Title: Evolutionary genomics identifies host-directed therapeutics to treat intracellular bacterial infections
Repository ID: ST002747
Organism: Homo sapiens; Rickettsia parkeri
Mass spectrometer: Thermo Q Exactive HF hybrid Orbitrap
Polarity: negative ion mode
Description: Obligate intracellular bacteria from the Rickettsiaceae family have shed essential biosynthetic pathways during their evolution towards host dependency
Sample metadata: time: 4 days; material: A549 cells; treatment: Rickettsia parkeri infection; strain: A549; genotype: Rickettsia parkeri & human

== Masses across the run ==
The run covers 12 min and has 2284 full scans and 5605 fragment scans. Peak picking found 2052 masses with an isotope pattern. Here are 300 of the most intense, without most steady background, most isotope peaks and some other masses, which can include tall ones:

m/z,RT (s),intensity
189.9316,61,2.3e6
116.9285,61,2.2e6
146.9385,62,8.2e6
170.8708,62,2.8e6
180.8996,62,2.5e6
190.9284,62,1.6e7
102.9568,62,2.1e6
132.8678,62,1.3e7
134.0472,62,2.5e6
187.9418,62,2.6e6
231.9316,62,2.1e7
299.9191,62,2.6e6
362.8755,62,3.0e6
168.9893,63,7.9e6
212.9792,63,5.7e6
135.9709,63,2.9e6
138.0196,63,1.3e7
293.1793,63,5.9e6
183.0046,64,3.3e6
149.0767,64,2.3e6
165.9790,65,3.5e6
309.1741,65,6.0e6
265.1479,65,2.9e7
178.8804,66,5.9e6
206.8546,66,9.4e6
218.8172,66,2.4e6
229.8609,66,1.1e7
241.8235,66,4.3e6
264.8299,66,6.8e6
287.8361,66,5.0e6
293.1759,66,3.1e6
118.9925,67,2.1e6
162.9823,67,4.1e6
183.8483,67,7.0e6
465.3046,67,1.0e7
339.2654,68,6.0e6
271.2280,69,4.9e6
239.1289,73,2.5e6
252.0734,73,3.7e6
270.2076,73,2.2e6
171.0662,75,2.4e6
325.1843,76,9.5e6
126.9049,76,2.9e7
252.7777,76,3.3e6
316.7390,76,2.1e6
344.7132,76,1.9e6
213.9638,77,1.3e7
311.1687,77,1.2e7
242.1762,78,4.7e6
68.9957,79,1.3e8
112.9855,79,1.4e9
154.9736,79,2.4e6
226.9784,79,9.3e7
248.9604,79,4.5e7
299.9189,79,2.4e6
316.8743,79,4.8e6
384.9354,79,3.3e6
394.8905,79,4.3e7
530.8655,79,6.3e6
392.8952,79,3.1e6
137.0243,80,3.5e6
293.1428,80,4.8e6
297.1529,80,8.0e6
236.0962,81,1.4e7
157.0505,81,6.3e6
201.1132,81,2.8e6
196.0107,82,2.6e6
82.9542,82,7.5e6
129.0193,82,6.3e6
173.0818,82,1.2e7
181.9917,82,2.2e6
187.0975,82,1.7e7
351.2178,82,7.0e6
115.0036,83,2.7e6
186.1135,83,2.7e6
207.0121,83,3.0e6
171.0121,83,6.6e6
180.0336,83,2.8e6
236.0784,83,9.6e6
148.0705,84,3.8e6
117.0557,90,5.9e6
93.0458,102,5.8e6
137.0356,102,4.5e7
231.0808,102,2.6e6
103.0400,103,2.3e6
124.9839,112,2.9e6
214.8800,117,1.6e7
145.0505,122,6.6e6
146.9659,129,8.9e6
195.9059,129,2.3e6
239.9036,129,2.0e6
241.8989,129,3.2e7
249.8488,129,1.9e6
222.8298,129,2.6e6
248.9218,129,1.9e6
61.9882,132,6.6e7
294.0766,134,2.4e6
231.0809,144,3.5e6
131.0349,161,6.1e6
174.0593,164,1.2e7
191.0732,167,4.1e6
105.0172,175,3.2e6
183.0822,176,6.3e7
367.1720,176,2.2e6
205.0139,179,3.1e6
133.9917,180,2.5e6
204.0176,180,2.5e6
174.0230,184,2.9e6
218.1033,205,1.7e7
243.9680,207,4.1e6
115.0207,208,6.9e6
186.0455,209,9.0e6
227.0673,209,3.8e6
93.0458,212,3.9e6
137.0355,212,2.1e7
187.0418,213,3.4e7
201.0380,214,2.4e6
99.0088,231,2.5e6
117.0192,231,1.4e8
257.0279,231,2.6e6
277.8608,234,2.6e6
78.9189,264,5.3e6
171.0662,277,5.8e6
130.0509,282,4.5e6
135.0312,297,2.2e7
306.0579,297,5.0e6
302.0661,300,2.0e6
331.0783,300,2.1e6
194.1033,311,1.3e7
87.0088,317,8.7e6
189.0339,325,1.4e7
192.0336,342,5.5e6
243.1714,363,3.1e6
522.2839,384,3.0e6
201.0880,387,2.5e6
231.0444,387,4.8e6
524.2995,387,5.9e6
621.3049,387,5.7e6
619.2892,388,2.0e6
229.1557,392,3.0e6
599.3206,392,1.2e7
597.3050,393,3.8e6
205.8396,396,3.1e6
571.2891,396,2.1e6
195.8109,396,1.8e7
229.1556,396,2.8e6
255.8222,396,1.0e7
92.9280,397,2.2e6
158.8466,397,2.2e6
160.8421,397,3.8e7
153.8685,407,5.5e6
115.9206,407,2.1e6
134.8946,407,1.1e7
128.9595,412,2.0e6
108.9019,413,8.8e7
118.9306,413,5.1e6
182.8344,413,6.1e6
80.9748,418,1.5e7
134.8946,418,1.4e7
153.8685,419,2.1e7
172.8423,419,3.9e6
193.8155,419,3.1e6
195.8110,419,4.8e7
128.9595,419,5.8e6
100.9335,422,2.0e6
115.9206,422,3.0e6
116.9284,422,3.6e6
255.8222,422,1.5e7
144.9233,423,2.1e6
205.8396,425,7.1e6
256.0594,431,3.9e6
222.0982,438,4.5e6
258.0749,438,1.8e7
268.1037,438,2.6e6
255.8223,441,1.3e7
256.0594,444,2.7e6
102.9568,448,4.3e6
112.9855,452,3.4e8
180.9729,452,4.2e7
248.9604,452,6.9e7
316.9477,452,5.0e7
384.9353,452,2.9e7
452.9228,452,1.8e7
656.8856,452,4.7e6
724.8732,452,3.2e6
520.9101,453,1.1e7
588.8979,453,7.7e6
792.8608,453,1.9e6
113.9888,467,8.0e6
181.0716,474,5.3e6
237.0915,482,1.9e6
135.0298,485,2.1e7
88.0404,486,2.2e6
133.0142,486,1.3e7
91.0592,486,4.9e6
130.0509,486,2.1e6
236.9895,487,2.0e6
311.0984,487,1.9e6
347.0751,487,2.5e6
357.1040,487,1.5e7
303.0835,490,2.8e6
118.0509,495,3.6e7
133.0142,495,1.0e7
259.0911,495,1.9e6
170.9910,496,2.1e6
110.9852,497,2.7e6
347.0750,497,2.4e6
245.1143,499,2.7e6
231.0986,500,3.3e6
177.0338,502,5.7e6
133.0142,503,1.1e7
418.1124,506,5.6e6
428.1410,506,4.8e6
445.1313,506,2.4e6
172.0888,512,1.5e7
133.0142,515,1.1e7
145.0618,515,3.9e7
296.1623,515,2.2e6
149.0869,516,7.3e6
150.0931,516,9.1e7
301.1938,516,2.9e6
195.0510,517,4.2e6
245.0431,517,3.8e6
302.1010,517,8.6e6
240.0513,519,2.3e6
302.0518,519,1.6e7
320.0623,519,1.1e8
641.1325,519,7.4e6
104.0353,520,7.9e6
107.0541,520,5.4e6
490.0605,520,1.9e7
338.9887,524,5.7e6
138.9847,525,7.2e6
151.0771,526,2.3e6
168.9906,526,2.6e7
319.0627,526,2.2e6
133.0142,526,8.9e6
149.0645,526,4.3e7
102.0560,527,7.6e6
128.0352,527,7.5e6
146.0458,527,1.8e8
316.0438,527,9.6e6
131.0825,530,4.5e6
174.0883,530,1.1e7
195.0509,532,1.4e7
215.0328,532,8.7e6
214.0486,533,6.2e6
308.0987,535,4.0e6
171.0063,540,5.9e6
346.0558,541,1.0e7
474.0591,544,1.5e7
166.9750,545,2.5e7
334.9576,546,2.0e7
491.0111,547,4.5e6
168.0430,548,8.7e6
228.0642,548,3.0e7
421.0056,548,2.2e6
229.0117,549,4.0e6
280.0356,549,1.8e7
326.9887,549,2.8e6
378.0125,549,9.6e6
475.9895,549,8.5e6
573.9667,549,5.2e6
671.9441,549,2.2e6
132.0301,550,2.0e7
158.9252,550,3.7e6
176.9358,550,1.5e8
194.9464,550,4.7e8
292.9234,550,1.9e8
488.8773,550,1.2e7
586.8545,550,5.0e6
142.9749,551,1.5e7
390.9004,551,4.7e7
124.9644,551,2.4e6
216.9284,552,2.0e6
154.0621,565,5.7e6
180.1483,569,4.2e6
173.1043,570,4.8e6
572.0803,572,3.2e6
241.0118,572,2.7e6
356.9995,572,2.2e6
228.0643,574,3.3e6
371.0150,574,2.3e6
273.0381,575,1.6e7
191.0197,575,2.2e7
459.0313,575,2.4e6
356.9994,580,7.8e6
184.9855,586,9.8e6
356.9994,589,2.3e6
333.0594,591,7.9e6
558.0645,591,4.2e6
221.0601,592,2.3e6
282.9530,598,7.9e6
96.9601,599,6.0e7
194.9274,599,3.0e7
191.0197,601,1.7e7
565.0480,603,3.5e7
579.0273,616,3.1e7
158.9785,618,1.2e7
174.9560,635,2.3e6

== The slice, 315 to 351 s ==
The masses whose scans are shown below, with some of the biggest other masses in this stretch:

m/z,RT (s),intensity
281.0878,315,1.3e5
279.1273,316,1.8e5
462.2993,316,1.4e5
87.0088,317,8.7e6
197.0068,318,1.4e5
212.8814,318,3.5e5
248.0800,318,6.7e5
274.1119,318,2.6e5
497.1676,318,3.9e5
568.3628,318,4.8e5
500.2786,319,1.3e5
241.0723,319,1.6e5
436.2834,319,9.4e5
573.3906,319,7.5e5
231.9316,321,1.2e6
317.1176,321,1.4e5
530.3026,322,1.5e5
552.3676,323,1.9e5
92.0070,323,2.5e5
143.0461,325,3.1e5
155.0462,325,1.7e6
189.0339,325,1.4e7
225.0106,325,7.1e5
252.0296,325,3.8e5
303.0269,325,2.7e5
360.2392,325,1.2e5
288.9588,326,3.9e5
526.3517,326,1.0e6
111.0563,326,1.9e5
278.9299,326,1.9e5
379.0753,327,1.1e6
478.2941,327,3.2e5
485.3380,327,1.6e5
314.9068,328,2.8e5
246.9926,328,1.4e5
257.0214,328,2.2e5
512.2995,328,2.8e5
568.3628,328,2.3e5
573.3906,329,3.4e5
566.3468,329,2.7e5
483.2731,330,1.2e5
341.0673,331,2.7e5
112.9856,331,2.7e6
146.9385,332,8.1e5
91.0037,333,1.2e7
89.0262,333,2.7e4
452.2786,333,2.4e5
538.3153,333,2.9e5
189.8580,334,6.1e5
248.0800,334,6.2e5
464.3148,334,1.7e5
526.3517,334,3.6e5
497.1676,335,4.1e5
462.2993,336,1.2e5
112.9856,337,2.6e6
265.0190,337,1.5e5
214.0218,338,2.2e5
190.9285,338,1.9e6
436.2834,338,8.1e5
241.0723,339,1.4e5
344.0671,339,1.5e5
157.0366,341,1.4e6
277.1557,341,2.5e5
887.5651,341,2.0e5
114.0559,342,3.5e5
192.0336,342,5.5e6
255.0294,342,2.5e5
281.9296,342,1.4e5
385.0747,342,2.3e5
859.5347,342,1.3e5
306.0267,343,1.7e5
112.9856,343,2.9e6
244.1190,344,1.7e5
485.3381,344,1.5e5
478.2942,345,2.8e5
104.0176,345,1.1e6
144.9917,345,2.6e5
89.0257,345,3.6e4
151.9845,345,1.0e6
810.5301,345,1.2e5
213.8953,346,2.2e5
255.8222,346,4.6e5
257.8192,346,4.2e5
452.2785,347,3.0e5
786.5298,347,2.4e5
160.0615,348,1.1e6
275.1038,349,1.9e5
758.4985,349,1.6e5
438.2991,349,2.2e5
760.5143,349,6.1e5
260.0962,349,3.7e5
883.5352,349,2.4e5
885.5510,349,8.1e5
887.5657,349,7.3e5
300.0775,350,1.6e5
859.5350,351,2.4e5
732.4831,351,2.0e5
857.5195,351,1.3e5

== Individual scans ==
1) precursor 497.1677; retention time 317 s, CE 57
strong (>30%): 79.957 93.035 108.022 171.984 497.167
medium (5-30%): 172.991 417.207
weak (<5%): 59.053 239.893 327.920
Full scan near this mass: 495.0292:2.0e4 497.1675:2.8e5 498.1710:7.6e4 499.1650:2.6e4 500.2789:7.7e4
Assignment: Likely formula C24H34O7S2 ([M-H]-, ion C24H33O7S2-).
Candidates for C24H34O7S2 [M-H]-, with the chance of each: 4-dodecyl-2-(4-sulfophenoxy)benzenesulfonic acid, CCCCCCCCCCCCc1ccc(S(=O)(=O)O)c(Oc2ccc(S(=O)(=O)O)cc2)c1 22% | 2-dodecyl-4-(4-sulfophenoxy)benzenesulfonic acid, CCCCCCCCCCCCc1cc(Oc2ccc(S(=O)(=O)O)cc2)ccc1S(=O)(=O)O 7% | 2-dodecyl-6-(4-sulfophenoxy)benzenesulfonic acid, CCCCCCCCCCCCc1cccc(Oc2ccc(S(=O)(=O)O)cc2)c1S(=O)(=O)O 7% | 2-dodecyl-3-(2-sulfophenoxy)benzenesulfonic acid, CCCCCCCCCCCCc1c(Oc2ccccc2S(=O)(=O)O)cccc1S(=O)(=O)O 5% | 5-dodecyl-2-(4-sulfophenoxy)benzenesulfonic acid, CCCCCCCCCCCCc1ccc(Oc2ccc(S(=O)(=O)O)cc2)c(S(=O)(=O)O)c1 4% | not listed 55%
Peak assignments: 93.035 = C6H5O- | 108.022 = C6H4O2-• | 171.984 = C6H4O4S-• | 172.991 = C6H5O4S- | 497.167 = C24H33O7S2- (precursor)

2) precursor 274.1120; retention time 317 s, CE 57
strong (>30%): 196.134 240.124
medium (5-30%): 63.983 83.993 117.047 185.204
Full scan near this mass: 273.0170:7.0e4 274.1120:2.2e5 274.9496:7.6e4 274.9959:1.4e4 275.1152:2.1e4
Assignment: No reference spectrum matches. Ranked ion formulas (unconfirmed): C12H20NO4S- 0.50. Top candidate: [M-H]- of C12H21NO4S. If C12H20NO4S-: peaks explained: 240.124 C12H18NO4-, 196.134 C11H18NO2-. Losses from the precursor: H2S to 240.124.

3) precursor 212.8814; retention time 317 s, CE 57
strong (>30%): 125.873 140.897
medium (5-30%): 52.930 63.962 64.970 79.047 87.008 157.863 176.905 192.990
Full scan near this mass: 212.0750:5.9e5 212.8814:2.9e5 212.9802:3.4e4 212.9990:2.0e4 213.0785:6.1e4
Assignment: Likely inorganic or metal-containing ion.

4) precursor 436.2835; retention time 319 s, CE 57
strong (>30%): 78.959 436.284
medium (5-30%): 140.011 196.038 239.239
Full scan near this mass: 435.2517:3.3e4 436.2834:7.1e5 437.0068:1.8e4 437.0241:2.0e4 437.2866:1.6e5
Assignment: Tentatively the lipid LPE O-16:1 (C21H44NO6P, [M-H]-).
Peak assignments: 78.959 = O3P- | 140.011 = C2H7NO4P- | 196.038 = C5H11NO5P- | 239.239 = C16H31O- | 436.284 = C21H43NO6P- (precursor)

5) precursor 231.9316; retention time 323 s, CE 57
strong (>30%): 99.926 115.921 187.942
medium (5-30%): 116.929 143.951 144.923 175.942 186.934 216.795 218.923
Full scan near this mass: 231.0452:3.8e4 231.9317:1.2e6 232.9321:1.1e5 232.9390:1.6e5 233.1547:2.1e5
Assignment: Likely inorganic or metal-containing ion.

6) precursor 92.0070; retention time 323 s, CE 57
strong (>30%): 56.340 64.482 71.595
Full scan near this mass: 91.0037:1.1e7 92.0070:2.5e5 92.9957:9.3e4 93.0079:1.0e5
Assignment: Best ion formula, uncertain: C2H3O4-. What was isolated is the M+1 isotope of that ion.

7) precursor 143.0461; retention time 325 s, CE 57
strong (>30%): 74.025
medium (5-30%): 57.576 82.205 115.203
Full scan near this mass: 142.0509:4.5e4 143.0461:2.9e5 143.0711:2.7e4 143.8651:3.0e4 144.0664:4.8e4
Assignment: Likely formula C5H8N2O3 ([M-H]-, ion C5H7N2O3-). This scan alone may not settle the call.
Peak assignments: 74.025 = C2H4NO2- (C3H3NO lost)

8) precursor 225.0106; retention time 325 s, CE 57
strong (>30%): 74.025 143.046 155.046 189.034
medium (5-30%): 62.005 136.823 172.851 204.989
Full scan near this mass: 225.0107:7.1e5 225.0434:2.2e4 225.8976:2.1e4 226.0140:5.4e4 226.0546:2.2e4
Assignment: Likely formula C6H10N2O3S ([M+Cl]-, ion C6H10ClN2O3S-).
Candidates for C6H10N2O3S [M+Cl]-, with the chance of each: 2-[[(4R)-1,3-thiazolidine-4-carbonyl]amino]acetic acid, O=C(O)CNC(=O)C1CSCN1 (in silico) 14% | not listed 86%
Peak assignments: 74.025 = C2H4NO2- | 143.046 = C5H7N2O3- (CH3ClS lost) | 155.046 = C6H7N2O3- | 189.034 = C6H9N2O3S- (HCl lost)

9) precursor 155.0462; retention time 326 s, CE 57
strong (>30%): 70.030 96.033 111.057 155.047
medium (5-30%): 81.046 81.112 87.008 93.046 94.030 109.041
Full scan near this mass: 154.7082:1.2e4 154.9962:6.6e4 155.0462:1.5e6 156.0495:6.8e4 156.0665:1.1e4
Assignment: The ion is C6H7N2O3-.
Peak assignments: 70.030 = C3H4NO- (C3H3NO2 lost) | 81.046 = C4H5N2- (C2H2O3 lost) | 87.008 = C3H3O3- (C3H4N2 lost) | 93.046 = C5H5N2- (CH2O3 lost) | 94.030 = C5H4NO- (CH3NO2 lost) | 96.033 = C4H4N2O-• | 109.041 = C5H5N2O- (CH2O2 lost) | 111.057 = C5H7N2O- (CO2 lost) | 155.047 = C6H7N2O3- (precursor)

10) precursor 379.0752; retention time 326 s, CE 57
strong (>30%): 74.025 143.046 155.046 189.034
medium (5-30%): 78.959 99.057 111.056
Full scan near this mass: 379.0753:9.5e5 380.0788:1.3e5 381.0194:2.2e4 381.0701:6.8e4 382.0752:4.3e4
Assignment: Comes out with scan 8, and together they fit one molecule, C6H10N2O3S, as [M+Cl]- there and [2M-H]- here. That would make the ion C12H19N4O6S2-.
Peak assignments: 74.025 = C2H4NO2- | 99.057 = C4H7N2O- | 111.056 = C5H7N2O- | 143.046 = C5H7N2O3- | 155.046 = C6H7N2O3- | 189.034 = C6H9N2O3S-

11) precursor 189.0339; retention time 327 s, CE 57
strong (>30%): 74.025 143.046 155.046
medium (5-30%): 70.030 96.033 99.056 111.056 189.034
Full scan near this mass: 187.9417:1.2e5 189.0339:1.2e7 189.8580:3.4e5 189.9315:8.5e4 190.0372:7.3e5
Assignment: Comes out with scan 8, and together they fit one molecule, C6H10N2O3S, as [M+Cl]- there and [M-H]- here. So this ion is probably C6H9N2O3S-.
Peak assignments: 70.030 = C3H4NO- | 74.025 = C2H4NO2- | 96.033 = C4H4N2O-• | 99.056 = C4H7N2O- (C2H2O2S lost) | 111.056 = C5H7N2O- (CH2O2S lost) | 143.046 = C5H7N2O3- (CH2S lost) | 155.046 = C6H7N2O3- (H2S lost) | 189.034 = C6H9N2O3S- (precursor)

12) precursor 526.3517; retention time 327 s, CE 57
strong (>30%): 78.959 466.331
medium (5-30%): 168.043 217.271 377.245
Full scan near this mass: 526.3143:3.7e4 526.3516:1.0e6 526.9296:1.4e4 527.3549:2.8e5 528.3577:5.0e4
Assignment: The ion is C25H53NO8P-.
Peak assignments: 78.959 = O3P- | 168.043 = C4H11NO4P- | 466.331 = C23H49NO6P- (C2H4O2 lost)

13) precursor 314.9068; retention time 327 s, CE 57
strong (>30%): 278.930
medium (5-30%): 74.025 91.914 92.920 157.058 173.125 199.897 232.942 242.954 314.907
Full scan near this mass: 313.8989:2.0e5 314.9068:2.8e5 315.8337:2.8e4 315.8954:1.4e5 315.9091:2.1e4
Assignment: Likely inorganic or metal-containing ion.

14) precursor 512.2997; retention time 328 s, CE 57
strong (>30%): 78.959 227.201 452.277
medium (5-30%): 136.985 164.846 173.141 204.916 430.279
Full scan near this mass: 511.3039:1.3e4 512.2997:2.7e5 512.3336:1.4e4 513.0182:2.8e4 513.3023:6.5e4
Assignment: LPC 14:0, C22H46NO7P, [M+HCOO]-; lysophosphatidylcholine by its class-specific fragments.
Peak assignments: 78.959 = O3P- | 227.201 = C14H27O2- | 452.277 = C21H43NO7P- (C2H4O2 lost)

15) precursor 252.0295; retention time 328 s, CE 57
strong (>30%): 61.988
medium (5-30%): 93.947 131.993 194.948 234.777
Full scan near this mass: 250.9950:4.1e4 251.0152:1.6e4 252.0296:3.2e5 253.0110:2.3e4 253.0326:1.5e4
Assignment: Elutes with scan 8, and together they fit one molecule, C6H10N2O3S, as [M+Cl]- there and [M+NO3]- here. From this scan alone: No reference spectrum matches. Ranked ion formulas (unconfirmed): C6H10N3O6S- 0.28.

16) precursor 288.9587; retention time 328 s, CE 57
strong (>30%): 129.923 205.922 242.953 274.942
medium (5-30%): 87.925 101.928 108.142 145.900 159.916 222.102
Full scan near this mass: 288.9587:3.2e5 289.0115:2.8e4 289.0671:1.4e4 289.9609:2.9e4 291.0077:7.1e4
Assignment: Likely inorganic or metal-containing ion.

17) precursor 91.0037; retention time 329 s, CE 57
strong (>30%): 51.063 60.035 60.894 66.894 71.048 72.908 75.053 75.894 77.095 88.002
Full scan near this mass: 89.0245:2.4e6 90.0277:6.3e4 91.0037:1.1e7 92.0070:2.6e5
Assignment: Best ion formula, uncertain: C2H3O4-. This scan alone may not settle the call. Some main peaks are unassigned, so the spectrum may be mixed.

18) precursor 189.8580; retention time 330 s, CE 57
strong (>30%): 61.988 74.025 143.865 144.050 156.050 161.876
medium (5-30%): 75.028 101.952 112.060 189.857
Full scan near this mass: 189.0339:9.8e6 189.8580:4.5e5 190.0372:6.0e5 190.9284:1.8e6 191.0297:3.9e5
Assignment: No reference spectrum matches. No formula scored well. The spectrum may be mixed.

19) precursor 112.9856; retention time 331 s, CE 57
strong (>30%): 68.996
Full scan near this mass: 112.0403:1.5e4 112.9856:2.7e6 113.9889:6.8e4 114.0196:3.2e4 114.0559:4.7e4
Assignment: [M-H]- of C2HF3O2; best candidate, uncertain: Trifluoroacetic acid, O=C(O)C(F)(F)F. This scan alone may not settle the call.
Candidates for C2HF3O2 [M-H]-, with the chance of each: Trifluoroacetic acid, O=C(O)C(F)(F)F 54% | 2,2-difluoro-2-hydroxyacetyl fluoride, O=C(F)C(O)(F)F 9% | 3,3,4-trifluorodioxetane, FC1OOC1(F)F 4% | not listed 33%
Peak assignments: 68.996 = CF3- (CO2 lost)

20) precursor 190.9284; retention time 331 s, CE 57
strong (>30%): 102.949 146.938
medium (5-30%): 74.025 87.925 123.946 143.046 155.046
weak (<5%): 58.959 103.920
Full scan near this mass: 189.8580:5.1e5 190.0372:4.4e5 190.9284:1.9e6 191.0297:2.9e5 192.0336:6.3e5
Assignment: Reads as iron adduct ion (FeC3H3O6-).

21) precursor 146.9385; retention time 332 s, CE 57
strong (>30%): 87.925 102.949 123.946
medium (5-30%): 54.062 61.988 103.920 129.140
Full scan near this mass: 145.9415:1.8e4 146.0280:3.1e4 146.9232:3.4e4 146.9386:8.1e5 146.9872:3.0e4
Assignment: Likely inorganic or metal-containing ion.

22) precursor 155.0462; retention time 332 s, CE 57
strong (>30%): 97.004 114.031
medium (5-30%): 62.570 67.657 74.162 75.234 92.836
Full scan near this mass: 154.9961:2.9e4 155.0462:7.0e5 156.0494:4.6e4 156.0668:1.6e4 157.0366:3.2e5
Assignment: The ion is C6H7N2O3-.

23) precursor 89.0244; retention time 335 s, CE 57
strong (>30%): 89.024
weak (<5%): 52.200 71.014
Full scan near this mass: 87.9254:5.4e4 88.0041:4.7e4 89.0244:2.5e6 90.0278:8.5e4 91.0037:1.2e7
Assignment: The ion is C3H5O3-. This scan alone may not settle the call.

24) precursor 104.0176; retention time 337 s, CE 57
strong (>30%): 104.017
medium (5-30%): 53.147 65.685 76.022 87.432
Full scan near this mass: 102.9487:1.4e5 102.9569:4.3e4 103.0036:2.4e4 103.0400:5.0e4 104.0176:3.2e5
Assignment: Best ion formula, uncertain: C3H6NOS-. This scan alone may not settle the call.

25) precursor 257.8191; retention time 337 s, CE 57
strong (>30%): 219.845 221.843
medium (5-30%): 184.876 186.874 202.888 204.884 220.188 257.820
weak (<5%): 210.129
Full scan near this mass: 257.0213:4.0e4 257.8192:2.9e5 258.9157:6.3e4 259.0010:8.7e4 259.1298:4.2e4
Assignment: Likely inorganic or metal-containing ion.

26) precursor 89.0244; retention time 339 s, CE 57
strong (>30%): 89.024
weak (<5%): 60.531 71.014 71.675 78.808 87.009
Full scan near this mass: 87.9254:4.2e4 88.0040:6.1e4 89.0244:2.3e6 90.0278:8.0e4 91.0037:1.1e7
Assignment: The ion is C3H5O3-. This scan alone may not settle the call.

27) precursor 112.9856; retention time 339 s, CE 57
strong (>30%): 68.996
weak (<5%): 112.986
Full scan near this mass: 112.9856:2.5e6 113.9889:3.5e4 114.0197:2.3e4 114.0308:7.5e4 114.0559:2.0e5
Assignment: [M-H]- of C2HF3O2; best candidate, uncertain: Trifluoroacetic acid, O=C(O)C(F)(F)F. This scan alone may not settle the call.
Candidates for C2HF3O2 [M-H]-, with the chance of each: Trifluoroacetic acid, O=C(O)C(F)(F)F 51% | 2,2-difluoro-2-hydroxyacetyl fluoride, O=C(F)C(O)(F)F 8% | 3,3,4-trifluorodioxetane, FC1OOC1(F)F 3% | not listed 38%
Peak assignments: 68.996 = CF3- (CO2 lost) | 112.986 = C2F3O2- (precursor)

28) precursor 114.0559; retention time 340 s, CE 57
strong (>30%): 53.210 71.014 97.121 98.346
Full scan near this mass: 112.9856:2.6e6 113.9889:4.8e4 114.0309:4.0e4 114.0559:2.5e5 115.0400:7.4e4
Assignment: Best ion formula, uncertain: C5H8NO2-. This scan alone may not settle the call. Some main peaks are unassigned, so the spectrum may be mixed.

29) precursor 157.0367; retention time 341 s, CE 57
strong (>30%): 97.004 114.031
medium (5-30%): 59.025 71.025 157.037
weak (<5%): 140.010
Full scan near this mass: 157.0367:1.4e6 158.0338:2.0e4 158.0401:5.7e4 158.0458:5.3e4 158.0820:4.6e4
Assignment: C4H6N4O3, seen as [M-H]-. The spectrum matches Allantoin, N=C(O)NC1N=C(O)N=C1O (MSI level 2). The spectrum does not separate it from allantonin (NC(=O)Nc1[nH]c(=O)[nH]c1O).
Peak assignments: 71.025 = C2H3N2O- (C2H2N2O2 lost) | 97.004 = C3HN2O2- (CH4N2O lost) | 114.031 = C3H4N3O2- (HNCO lost) | 140.010 = C4H2N3O3- (NH3 lost) | 157.037 = C4H5N4O3- (precursor)

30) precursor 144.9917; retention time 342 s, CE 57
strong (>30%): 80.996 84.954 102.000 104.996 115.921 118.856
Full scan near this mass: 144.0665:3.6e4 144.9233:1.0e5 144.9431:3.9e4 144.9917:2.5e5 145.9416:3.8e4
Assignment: Best ion formula, uncertain: C3HF4O2-. Some main peaks are unassigned, so the spectrum may be mixed.

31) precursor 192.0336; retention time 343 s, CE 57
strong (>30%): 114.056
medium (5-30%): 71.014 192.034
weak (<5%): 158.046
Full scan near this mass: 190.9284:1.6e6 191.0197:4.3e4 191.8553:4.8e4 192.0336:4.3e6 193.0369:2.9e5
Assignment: The ion is C6H10NO4S-.
Peak assignments: 71.014 = C3H3O2- | 114.056 = C5H8NO2- (CH2O2S lost) | 158.046 = C6H8NO4- (H2S lost) | 192.034 = C6H10NO4S- (precursor)

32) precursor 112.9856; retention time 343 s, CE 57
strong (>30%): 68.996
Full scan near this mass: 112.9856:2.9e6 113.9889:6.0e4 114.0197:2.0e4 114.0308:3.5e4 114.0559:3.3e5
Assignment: [M-H]- of C2HF3O2; best candidate, uncertain: Trifluoroacetic acid, O=C(O)C(F)(F)F. Class: Carboxylic acids and derivatives. This scan alone may not settle the call.
Candidates for C2HF3O2 [M-H]-, with the chance of each: Trifluoroacetic acid, O=C(O)C(F)(F)F 51% | 2,2-difluoro-2-hydroxyacetyl fluoride, O=C(F)C(O)(F)F 8% | 3,3,4-trifluorodioxetane, FC1OOC1(F)F 3% | not listed 38%
Peak assignments: 68.996 = CF3- (CO2 lost)

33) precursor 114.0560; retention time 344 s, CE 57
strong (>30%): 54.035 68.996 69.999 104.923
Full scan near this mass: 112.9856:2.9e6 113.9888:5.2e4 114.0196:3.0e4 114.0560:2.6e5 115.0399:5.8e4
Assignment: Comes out with scan 31, which has this ion among its fragments, so it may be a piece broken off in the ion source. Going by this scan only: The ion is C5H8NO2-. Some main peaks are unassigned, so the spectrum may be mixed.

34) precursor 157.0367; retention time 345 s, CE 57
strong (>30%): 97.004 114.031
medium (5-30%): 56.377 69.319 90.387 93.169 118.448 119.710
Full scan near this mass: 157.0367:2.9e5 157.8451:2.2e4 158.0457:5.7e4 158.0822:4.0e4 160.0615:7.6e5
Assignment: C4H6N4O3, seen as [M-H]-; assigned to Allantoin, NC(=O)NC1N=C(O)N=C1O.
Candidates for C4H6N4O3 [M-H]-, with the chance of each: Allantoin, NC(=O)NC1N=C(O)N=C1O 96% | not listed 4%
Peak assignments: 97.004 = C3HN2O2- (CH4N2O lost) | 114.031 = C3H4N3O2- (HNCO lost)

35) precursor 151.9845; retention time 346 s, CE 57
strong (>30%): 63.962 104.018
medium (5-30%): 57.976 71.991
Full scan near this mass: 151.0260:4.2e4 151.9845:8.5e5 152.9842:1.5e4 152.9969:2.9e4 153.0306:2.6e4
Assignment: Likely formula C3H7NO2S2 ([M-H]-, ion C3H6NO2S2-).
Candidates for C3H7NO2S2 [M-H]-, with the chance of each: dimethylamino(sulfanylidene)methanesulfinic acid, CN(C)C(=S)S(=O)O 41% | not listed 59%
Peak assignments: 57.976 = CNS- (C2H6O2S lost) | 71.991 = C2H2NS- (CH4O2S lost) | 104.018 = C3H6NOS- (OS lost)

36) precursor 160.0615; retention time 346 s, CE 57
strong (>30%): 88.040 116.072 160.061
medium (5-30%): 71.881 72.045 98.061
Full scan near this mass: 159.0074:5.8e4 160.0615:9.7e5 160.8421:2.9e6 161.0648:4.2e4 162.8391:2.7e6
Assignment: The ion is C6H10NO4-. Class: Carboxylic acids and derivatives.
Peak assignments: 72.045 = C3H6NO- (C3H4O3 lost) | 88.040 = C3H6NO2- (C3H4O2 lost) | 98.061 = C5H8NO- (CH2O3 lost) | 116.072 = C5H10NO2- (CO2 lost) | 160.061 = C6H10NO4- (precursor)

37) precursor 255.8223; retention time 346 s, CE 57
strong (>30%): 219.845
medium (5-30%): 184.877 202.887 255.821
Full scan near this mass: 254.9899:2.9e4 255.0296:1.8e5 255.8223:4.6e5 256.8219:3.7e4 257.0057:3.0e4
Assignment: Likely inorganic or metal-containing ion.

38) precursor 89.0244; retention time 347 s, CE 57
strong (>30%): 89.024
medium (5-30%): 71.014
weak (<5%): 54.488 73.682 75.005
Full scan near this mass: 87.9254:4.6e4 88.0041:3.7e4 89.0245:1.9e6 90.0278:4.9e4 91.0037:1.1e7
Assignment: The ion is C3H5O3-. May be an in-source fragment.

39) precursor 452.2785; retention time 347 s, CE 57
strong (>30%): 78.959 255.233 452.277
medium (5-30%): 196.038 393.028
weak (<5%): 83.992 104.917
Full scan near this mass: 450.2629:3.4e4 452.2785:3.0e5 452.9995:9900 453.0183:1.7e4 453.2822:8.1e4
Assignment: Lipid: LPE 16:0 (C21H44NO7P, [M-H]-).
Peak assignments: 78.959 = O3P- | 196.038 = C5H11NO5P- | 255.233 = C16H31O2- | 452.277 = C21H43NO7P- (precursor)

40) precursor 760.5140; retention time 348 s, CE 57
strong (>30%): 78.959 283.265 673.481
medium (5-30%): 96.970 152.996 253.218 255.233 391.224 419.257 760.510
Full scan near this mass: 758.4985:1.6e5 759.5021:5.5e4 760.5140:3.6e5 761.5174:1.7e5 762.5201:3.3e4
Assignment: Lipid: PS 16:1_18:0 (C40H76NO10P, [M-H]-).
Peak assignments: 78.959 = O3P- | 96.970 = H2O4P- | 152.996 = C3H6O5P- | 255.233 = C16H31O2- | 283.265 = C18H35O2- | 419.257 = C21H40O6P- | 673.481 = C37H70O8P- (C3H5NO2 lost) | 760.510 = C40H75NO10P- (precursor)

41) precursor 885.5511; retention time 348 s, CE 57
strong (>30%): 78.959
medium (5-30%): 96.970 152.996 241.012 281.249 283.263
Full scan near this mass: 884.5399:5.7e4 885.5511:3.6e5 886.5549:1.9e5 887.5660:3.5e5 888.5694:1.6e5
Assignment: Likely the lipid PI 38:4 (C47H83O13P, [M-H]-).
Peak assignments: 78.959 = O3P- | 96.970 = H2O4P- | 152.996 = C3H6O5P- | 241.012 = C6H10O8P- | 281.249 = C18H33O2-

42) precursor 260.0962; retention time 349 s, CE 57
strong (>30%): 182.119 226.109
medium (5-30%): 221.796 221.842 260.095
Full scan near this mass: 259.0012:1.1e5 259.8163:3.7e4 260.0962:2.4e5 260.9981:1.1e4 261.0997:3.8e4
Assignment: Likely formula C11H19NO4S ([M-H]-, ion C11H18NO4S-).
Peak assignments: 182.119 = C10H16NO2- (CH2O2S lost) | 226.109 = C11H16NO4- (H2S lost) | 260.095 = C11H18NO4S- (precursor)

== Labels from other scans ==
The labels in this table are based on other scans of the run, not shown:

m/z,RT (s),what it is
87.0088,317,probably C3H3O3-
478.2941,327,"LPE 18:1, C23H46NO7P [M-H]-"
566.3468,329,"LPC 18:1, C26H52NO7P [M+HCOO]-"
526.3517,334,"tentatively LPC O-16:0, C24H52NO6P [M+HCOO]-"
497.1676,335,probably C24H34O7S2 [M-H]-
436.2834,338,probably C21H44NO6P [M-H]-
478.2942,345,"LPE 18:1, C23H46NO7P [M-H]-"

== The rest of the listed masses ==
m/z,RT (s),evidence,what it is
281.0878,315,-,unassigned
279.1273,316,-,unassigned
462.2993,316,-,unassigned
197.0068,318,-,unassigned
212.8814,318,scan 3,probably an inorganic or metal-containing ion
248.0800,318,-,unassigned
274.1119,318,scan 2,unassigned
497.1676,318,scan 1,probably C24H34O7S2 [M-H]-
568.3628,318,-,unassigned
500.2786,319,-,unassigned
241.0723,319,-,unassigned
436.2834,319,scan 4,"tentatively LPE O-16:1, C21H44NO6P [M-H]-"
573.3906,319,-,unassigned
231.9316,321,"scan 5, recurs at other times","probably an inorganic or metal-containing ion (perhaps background, or a peak's tail)"
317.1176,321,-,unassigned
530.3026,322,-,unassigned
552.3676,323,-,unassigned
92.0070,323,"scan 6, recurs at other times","perhaps an isotope peak of C2H3O4- (perhaps background, or a peak's tail)"
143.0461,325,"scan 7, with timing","C5H7N2O3-, probably an in-source fragment of the molecule that gives 225.0106 (C6H10N2O3S)"
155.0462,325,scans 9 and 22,C6H7N2O3-
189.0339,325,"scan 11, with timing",probably [M-H]- of the molecule that gives 225.0106 (C6H10N2O3S)
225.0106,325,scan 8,probably C6H10N2O3S [M+Cl]-
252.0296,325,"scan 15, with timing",probably [M+NO3]- of the molecule that gives 225.0106 (C6H10N2O3S)
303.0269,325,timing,probably [M+CF3COO]- of the molecule that gives 225.0106 (C6H10N2O3S)
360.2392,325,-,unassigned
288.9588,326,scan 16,probably an inorganic or metal-containing ion
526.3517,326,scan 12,C25H53NO8P-
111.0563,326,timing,probably an in-source fragment of the molecule that gives 155.0462 (C6H7N2O3-)
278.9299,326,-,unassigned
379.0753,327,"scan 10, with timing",probably [2M-H]- of the molecule that gives 225.0106 (C6H10N2O3S)
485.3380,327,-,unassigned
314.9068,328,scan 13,probably an inorganic or metal-containing ion
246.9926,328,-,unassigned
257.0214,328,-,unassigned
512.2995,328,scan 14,"LPC 14:0, C22H46NO7P [M+HCOO]-"
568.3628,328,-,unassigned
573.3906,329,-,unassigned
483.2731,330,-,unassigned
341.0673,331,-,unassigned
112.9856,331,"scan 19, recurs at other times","tentatively Trifluoroacetic acid, C2HF3O2 [M-H]-, usually a lab contaminant (perhaps background, or a peak's tail)"
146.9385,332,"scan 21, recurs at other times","probably an inorganic or metal-containing ion (perhaps background, or a peak's tail)"
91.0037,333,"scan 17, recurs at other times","tentatively C2H3O4- (the spectrum may be mixed) (perhaps background, or a peak's tail)"
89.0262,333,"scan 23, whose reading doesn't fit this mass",unassigned
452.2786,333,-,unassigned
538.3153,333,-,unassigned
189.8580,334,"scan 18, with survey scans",probably an isotope peak of 187.8610
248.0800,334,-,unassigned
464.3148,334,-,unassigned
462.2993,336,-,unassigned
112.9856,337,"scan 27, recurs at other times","tentatively Trifluoroacetic acid, C2HF3O2 [M-H]-, usually a lab contaminant (perhaps background, or a peak's tail)"
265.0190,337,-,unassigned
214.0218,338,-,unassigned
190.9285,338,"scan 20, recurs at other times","probably an iron adduct ion (perhaps background, or a peak's tail)"
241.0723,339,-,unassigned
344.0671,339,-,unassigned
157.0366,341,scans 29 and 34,"putatively Allantoin or an isomer, C4H6N4O3 [M-H]-"
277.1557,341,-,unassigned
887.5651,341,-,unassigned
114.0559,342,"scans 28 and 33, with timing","C5H8NO2-, probably an in-source fragment of the molecule that gives 192.0336 (C6H11NO4S)"
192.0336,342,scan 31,"C6H10NO4S-, which with 255.0294, 306.0267, 385.0747 and 114.0559 fits [M-H]- of C6H11NO4S"
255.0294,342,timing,probably [M+NO3]- of the molecule that gives 192.0336 (C6H11NO4S)
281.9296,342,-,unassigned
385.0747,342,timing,probably [2M-H]- of the molecule that gives 192.0336 (C6H11NO4S)
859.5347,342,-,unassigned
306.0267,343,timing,probably [M+CF3COO]- of the molecule that gives 192.0336 (C6H11NO4S)
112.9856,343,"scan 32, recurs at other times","tentatively Trifluoroacetic acid, C2HF3O2 [M-H]-, usually a lab contaminant (perhaps background, or a peak's tail)"
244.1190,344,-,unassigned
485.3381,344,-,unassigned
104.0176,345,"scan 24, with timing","C3H6NOS-, probably an in-source fragment of the molecule that gives 151.9845 (C3H7NO2S2)"
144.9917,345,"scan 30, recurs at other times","tentatively C3HF4O2- (the spectrum may be mixed) (perhaps background, or a peak's tail)"
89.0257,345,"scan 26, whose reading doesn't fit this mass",unassigned
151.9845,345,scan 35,probably C3H7NO2S2 [M-H]-
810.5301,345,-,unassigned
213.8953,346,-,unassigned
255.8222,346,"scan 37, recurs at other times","probably an inorganic or metal-containing ion (perhaps background, or a peak's tail)"
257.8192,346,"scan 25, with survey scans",probably an isotope peak of 255.8222
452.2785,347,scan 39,"LPE 16:0, C21H44NO7P [M-H]-"
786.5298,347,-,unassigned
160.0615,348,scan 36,C6H10NO4-
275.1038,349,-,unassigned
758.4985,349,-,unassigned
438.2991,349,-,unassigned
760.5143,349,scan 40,"PS 16:1_18:0, C40H76NO10P [M-H]-"
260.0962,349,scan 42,probably C11H19NO4S [M-H]-
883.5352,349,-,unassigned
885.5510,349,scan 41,"likely PI 38:4, C47H83O13P [M-H]-"
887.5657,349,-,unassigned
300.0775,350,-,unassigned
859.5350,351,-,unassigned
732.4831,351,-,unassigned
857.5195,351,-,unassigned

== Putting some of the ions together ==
- At 325 s, 6 masses probably come from one molecule, C6H10N2O3S: 225.0106 [M+Cl]-, 189.0339 [M-H]-, 252.0296 [M+NO3]-, 303.0269 [M+CF3COO]-, 379.0753 [2M-H]- and 143.0461 fragment.
- At 342 s, 5 masses probably come from one molecule, C6H11NO4S: 192.0336 [M-H]-, 255.0294 [M+NO3]-, 306.0267 [M+CF3COO]-, 385.0747 [2M-H]- and 114.0559 fragment.
- At 345 s, 2 masses probably come from one molecule, C3H7NO2S2: 151.9845 [M-H]- and 104.0176 fragment.